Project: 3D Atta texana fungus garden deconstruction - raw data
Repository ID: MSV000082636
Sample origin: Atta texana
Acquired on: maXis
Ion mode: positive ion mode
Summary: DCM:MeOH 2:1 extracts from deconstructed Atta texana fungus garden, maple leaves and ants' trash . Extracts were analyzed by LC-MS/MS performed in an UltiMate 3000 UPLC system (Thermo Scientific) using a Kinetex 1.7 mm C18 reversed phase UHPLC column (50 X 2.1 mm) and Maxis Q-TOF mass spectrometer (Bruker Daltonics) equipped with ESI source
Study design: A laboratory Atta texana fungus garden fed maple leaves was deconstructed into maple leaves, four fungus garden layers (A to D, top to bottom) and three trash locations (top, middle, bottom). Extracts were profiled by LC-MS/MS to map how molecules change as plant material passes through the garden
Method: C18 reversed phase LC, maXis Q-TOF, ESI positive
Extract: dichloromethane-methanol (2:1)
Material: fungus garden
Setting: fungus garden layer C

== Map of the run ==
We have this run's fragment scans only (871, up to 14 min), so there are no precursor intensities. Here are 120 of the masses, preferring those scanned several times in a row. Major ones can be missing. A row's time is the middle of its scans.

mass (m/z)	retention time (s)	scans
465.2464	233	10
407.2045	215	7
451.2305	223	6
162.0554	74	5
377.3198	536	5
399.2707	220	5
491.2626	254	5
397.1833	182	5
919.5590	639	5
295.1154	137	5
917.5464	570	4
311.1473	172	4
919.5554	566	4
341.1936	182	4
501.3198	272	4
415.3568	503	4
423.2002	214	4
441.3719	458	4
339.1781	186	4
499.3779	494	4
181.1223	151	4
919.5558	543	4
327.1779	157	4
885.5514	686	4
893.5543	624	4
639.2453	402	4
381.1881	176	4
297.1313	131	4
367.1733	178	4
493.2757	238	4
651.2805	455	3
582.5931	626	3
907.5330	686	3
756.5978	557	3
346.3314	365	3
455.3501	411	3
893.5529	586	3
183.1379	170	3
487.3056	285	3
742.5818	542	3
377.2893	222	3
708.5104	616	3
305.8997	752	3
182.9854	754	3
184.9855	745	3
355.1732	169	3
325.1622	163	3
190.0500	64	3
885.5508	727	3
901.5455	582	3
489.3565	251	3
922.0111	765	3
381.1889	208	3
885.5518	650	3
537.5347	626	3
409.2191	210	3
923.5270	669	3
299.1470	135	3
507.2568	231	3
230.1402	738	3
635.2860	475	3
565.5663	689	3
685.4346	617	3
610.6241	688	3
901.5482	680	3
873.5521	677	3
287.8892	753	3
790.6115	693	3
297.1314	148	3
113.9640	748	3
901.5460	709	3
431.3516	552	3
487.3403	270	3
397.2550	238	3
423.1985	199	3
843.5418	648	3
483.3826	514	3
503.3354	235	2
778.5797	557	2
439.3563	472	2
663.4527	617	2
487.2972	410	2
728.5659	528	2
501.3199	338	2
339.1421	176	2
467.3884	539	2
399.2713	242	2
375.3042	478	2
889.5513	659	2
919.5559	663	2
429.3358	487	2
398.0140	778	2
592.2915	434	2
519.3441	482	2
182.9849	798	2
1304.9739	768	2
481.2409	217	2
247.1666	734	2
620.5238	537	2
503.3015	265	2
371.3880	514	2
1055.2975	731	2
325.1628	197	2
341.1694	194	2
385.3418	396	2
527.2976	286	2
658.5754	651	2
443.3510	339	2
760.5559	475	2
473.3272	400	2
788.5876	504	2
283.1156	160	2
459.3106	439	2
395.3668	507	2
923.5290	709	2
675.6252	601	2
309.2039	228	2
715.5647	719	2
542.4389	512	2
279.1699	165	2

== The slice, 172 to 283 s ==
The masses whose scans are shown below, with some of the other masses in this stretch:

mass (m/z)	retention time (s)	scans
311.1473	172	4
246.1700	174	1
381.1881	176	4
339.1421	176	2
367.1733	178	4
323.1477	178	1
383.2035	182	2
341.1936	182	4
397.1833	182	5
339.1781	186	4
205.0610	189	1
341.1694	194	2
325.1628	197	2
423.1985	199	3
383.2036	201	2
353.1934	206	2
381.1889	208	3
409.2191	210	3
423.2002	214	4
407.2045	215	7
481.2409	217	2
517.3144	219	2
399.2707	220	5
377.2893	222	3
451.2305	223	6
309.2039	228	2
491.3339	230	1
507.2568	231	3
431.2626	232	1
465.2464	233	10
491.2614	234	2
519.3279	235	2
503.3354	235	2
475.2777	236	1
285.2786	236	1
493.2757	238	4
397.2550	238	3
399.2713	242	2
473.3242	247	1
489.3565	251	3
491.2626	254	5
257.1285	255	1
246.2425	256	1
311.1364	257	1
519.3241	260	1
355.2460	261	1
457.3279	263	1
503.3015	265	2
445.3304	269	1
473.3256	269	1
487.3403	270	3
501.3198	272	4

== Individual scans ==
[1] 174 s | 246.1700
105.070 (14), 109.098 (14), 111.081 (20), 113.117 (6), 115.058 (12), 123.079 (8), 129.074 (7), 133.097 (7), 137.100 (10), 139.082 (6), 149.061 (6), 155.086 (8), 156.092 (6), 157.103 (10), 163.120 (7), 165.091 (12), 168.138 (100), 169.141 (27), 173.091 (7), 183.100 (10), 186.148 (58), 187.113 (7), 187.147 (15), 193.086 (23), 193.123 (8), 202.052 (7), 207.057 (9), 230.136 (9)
Composition C12H24NO4+; not identified further.
Peak assignments: 105.070 C8H9+; 111.081 C7H11O+; 165.091 C10H13O2+; 168.138 C10H18NO+; 186.148 C10H20NO2+

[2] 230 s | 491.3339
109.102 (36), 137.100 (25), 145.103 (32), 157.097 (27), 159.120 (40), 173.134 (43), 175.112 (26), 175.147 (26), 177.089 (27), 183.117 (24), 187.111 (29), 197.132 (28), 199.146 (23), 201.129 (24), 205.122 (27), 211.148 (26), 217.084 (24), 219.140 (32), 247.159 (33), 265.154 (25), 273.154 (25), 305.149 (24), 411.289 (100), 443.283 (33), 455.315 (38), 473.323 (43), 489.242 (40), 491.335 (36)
Losses from the precursor: H2O to 473.323. Fragments with one fitting formula: 109.102 C8H13+. Formula: undetermined. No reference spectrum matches.

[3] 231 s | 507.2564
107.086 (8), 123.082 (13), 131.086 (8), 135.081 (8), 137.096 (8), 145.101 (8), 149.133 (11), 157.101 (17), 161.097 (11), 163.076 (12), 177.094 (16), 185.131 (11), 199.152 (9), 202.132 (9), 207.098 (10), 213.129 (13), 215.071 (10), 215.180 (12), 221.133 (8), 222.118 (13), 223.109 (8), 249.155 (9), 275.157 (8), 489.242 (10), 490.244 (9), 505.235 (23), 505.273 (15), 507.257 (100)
Tentative composition C27H39O9+. This scan alone may not settle the call.

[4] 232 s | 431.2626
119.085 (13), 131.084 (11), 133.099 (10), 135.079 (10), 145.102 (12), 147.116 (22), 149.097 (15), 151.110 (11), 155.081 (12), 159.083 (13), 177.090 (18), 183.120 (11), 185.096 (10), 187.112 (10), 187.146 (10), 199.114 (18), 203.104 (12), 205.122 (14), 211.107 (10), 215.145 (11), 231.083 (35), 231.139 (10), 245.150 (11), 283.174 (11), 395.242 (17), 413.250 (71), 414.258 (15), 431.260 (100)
Losses from the precursor: 2 H2O to 395.242. Fragments with one fitting formula: 147.116 C11H15+, 119.085 C9H11+. Formula: undetermined. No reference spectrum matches.

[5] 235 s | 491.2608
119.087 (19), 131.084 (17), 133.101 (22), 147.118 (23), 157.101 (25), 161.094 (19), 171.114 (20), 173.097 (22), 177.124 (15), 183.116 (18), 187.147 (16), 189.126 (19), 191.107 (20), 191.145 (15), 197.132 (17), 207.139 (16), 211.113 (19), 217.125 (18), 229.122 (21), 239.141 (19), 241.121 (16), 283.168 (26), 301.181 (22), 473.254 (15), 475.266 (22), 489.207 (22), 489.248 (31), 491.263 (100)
Tentative composition C25H40NaO8+.
Peak assignments: 133.101 C10H13+; 147.118 C11H15+; 157.101 C12H13+; 161.094 C9H14NaO+; 183.116 C14H15+; 191.107 C12H15O2+; 197.132 C15H17+; 207.139 C13H19O2+; 229.122 C15H17O2+; 239.141 C15H20NaO+; 283.168 C17H24NaO2+; 301.181 C19H25O3+; 491.263 C25H40NaO8+ (precursor)

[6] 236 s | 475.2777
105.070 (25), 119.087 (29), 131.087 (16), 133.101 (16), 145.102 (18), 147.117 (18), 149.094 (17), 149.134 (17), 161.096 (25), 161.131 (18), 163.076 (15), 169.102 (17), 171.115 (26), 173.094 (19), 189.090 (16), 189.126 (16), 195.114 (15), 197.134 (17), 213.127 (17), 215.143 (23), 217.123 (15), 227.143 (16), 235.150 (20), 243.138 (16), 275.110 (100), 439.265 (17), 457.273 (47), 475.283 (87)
Fragments with one fitting formula: 169.102 C13H13+, 147.117 C11H15+, 145.102 C11H13+, 133.101 C10H13+, 105.070 C8H9+. Formula: undetermined. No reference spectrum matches.

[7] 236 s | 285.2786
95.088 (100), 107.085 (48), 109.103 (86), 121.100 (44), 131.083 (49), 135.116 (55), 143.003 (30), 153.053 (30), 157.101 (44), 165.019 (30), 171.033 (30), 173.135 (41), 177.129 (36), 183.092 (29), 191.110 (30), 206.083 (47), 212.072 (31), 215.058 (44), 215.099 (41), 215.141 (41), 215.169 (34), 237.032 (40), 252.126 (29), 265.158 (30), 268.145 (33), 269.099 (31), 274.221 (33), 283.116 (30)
Tentative composition C18H37O2+.

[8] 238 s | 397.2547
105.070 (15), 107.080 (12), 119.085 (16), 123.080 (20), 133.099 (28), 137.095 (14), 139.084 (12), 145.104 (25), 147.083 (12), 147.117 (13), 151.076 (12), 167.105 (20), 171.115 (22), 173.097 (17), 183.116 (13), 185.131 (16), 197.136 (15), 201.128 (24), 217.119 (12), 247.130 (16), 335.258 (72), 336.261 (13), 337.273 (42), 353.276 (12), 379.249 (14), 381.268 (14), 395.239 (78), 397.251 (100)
Fragments with one fitting formula: 151.076 C9H11O2+, 147.117 C11H15+, 119.085 C9H11+, 105.070 C8H9+. Formula: undetermined. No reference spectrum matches.

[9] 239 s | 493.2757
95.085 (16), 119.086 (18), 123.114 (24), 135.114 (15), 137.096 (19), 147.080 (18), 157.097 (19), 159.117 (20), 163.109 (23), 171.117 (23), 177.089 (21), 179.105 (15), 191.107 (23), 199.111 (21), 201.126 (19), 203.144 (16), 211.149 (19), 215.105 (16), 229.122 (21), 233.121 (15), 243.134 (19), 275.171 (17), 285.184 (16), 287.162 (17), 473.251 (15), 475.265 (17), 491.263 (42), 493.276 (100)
Tentative composition C25H42NaO8+.
Peak assignments: 95.085 C7H11+; 119.086 C9H11+; 137.096 C9H13O+; 147.080 C10H11O+; 159.117 C12H15+; 163.109 C9H16NaO+; 171.117 C13H15+; 177.089 C9H14NaO2+; 179.105 C9H16NaO2+; 191.107 C12H15O2+; 199.111 C14H15O+; 201.126 C12H18NaO+; 203.144 C14H19O+; 211.149 C16H19+; 215.105 C12H16NaO2+; 229.122 C15H17O2+; 285.184 C17H26NaO2+; 287.162 C16H24NaO3+; 475.265 C25H40NaO7+; 493.276 C25H42NaO8+ (precursor)

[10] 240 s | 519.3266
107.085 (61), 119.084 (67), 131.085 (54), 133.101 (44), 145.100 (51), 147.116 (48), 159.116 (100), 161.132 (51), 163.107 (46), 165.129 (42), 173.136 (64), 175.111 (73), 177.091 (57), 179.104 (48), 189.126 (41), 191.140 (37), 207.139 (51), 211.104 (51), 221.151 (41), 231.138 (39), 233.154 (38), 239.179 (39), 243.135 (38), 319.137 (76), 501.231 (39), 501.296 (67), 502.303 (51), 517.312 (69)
Tentative composition C28H48NaO7+. This scan alone may not settle the call.
Peak assignments: 107.085 C8H11+; 131.085 C10H11+; 133.101 C10H13+; 159.116 C12H15+; 161.132 C12H17+; 175.111 C12H15O+; 177.091 C11H13O2+; 179.104 C9H16NaO2+; 191.140 C11H20NaO+; 221.151 C12H22NaO2+; 231.138 C15H19O2+; 233.154 C15H21O2+; 239.179 C18H23+; 243.135 C14H20NaO2+

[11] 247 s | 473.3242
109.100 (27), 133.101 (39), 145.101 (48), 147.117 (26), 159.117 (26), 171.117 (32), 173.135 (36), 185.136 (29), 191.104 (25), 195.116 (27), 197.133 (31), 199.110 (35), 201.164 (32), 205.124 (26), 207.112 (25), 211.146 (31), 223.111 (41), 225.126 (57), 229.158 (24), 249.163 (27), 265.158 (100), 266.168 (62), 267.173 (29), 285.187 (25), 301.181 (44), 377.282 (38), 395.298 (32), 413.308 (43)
Tentative composition C29H45O5+. This scan alone may not settle the call.
Chance of each structure for C29H44O5 [M+H]+: Hecogenin acetate, CC(=O)OC1CCC2(C)C(CCC3C2CC(=O)C2(C)C3CC3OC4(CCC(C)CO4)C(C)C32)C1 10%; not listed 90%
Peak assignments: 133.101 C10H13+; 145.101 C11H13+; 147.117 C11H15+; 159.117 C12H15+; 171.117 C13H15+; 195.116 C15H15+; 197.133 C15H17+; 201.164 C15H21+; 223.111 C16H15O+; 225.126 C16H17O+; 229.158 C16H21O+; 249.163 C19H21+; 266.168 C19H22O+•; 301.181 C19H25O3+; 377.282 C27H37O+

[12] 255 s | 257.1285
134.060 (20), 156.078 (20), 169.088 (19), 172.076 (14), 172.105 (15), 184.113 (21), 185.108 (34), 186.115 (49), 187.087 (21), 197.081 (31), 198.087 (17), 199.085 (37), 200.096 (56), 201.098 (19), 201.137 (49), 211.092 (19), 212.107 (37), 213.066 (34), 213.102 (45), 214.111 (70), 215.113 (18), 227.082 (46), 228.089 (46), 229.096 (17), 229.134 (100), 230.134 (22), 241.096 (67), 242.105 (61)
Tentative composition C15H17N2O2+.
Peak assignments: 134.060 C8H8NO+; 169.088 C12H11N+•; 172.076 C11H10NO+; 184.113 C13H14N+; 185.108 C12H13N2+; 186.115 C12H14N2+•; 187.087 C11H11N2O+; 199.085 C12H11N2O+; 212.107 C14H14NO+; 213.066 C12H9N2O2+; 213.102 C13H13N2O+; 214.111 C13H14N2O+•; 227.082 C13H11N2O2+; 228.089 C13H12N2O2+•; 229.096 C13H13N2O2+; 229.134 C14H17N2O+; 241.096 C14H13N2O2+; 242.105 C14H14N2O2+•

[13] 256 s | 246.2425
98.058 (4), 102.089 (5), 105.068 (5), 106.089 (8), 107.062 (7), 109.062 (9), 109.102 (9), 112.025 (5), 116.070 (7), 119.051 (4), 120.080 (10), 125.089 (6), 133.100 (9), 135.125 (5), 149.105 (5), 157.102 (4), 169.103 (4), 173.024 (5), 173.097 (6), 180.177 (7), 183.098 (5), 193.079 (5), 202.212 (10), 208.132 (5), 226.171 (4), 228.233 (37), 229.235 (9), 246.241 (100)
Losses from the precursor: H2O to 228.233. Formula: undetermined. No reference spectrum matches.

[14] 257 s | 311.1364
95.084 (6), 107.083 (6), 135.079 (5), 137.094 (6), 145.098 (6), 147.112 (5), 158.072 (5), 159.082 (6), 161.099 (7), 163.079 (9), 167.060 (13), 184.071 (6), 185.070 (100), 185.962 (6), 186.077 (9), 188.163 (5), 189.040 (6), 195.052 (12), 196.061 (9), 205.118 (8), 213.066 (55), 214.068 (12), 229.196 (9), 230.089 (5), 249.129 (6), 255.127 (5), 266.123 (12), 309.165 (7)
Tentative composition C16H20N2NaO3+.
Peak assignments: 135.079 C9H11O+; 137.094 C7H14NaO+; 147.112 C6H15N2O2+; 167.060 C11H7N2+; 185.070 C11H9N2O+; 195.052 C10H8N2NaO+; 213.066 C12H9N2O2+

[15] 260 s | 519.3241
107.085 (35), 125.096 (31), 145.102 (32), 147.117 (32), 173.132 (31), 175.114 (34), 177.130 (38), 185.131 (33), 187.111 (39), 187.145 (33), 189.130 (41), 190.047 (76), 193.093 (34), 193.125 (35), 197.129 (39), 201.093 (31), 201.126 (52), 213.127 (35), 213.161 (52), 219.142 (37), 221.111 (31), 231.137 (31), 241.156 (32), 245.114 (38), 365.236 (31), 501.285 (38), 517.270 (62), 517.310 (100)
Tentative composition C29H47N2O4S+.

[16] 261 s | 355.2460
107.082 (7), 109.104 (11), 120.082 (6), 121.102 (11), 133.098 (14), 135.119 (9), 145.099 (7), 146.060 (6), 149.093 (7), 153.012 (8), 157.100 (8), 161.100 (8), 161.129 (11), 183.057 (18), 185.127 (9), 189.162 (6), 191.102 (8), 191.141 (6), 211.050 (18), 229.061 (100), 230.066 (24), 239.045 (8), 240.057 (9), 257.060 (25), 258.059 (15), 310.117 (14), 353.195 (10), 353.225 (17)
Fragments with one fitting formula: 157.100 C12H13+, 107.082 C3H11N2O2+. Formula: undetermined. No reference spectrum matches.

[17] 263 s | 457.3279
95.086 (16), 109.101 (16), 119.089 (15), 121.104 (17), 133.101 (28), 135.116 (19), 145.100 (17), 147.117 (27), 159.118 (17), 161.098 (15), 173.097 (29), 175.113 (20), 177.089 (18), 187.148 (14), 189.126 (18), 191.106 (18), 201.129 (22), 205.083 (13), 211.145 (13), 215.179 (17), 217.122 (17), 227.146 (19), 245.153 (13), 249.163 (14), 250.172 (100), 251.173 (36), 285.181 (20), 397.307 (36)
Tentative composition C29H45O4+. This scan alone may not settle the call.

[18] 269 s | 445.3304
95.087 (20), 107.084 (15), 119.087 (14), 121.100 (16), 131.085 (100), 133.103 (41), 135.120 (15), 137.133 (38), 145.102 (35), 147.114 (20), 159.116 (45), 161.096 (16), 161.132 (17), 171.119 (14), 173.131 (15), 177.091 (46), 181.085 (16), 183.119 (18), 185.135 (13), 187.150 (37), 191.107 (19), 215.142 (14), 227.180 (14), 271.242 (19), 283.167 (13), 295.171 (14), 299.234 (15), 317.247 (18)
[M+H]+ of C28H44O4; a weak lead is CCC=CCC=CCC=CCC=CCC=CCCCC(=O)OC(CCCCC)CC(=O)O or something close to it.
Chance of each structure for C28H44O4 [M+H]+: CCC=CCC=CCC=CCC=CCC=CCCCC(=O)OC(CCCCC)CC(=O)O 13%; CCC=CCC=CCC=CCC=CCC=CCCCCCC(=O)OC(CCC)CC(=O)O 13%; not listed 74%
Peak assignments: 131.085 C10H11+; 137.133 C10H17+; 145.102 C11H13+; 159.116 C12H15+; 161.096 C11H13O+; 161.132 C12H17+; 177.091 C11H13O2+; 181.085 C10H13O3+; 191.107 C12H15O2+; 215.142 C15H19O+; 227.180 C17H23+; 271.242 C20H31+; 317.247 C21H33O2+

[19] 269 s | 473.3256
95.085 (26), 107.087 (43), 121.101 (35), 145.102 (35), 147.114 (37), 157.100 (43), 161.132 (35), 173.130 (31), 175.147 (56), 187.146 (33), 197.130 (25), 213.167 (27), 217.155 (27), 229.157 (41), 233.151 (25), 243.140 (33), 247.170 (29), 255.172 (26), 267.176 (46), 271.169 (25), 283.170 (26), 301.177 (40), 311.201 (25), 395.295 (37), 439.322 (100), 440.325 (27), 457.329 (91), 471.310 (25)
Tentative composition C29H45O5+.

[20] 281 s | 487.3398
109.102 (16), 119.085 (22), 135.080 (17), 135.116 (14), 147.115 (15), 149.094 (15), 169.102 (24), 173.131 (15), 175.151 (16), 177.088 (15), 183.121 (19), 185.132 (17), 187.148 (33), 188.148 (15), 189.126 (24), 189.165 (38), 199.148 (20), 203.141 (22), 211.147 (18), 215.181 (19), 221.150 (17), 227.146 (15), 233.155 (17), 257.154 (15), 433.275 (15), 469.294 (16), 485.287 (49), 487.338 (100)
Tentative composition C30H47O5+.

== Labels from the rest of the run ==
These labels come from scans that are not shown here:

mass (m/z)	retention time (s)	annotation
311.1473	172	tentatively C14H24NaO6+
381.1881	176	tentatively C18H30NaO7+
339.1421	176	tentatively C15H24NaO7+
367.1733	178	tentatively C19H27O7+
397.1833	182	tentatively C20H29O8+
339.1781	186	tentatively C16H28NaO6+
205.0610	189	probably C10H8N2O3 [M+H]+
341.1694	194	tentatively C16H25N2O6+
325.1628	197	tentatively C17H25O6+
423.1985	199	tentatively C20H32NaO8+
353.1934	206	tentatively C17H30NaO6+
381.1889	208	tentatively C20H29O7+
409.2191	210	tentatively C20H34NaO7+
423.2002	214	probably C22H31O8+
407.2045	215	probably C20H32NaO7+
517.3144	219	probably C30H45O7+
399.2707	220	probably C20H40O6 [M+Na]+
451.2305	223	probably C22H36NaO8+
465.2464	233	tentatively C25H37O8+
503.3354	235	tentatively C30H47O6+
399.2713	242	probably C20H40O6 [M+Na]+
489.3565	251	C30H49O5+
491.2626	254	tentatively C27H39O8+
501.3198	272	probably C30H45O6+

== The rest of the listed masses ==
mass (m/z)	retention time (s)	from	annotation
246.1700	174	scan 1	C12H24NO4+
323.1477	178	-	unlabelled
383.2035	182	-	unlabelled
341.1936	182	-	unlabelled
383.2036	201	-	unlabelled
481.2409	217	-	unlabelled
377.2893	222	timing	probably [M+H]+ of the molecule that gives 399.2707 (C20H40O6)
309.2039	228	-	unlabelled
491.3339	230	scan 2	unlabelled
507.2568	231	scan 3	tentatively C27H39O9+
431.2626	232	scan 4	unlabelled
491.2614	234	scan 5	tentatively C25H40NaO8+
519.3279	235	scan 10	tentatively C28H48NaO7+
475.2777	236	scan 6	unlabelled
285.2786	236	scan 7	tentatively C18H37O2+
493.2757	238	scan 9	tentatively C25H42NaO8+
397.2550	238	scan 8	unlabelled
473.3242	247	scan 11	tentatively C29H45O5+
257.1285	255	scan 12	tentatively C15H17N2O2+
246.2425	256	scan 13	unlabelled
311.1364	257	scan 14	tentatively C16H20N2NaO3+
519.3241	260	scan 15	tentatively C29H47N2O4S+
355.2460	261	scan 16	unlabelled
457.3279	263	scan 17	tentatively C29H45O4+
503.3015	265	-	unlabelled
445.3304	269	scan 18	tentatively CCC=CCC=CCC=CCC=CCC=CCCCC(=O)OC(CCCCC)CC(=O)O or an isomer, C28H44O4 [M+H]+
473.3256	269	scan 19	tentatively C29H45O5+
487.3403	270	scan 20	tentatively C30H47O5+

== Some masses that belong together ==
- At 220 s, 2 masses probably come from one molecule, C20H40O6: 399.2707 [M+Na]+ and 377.2893 [M+H]+.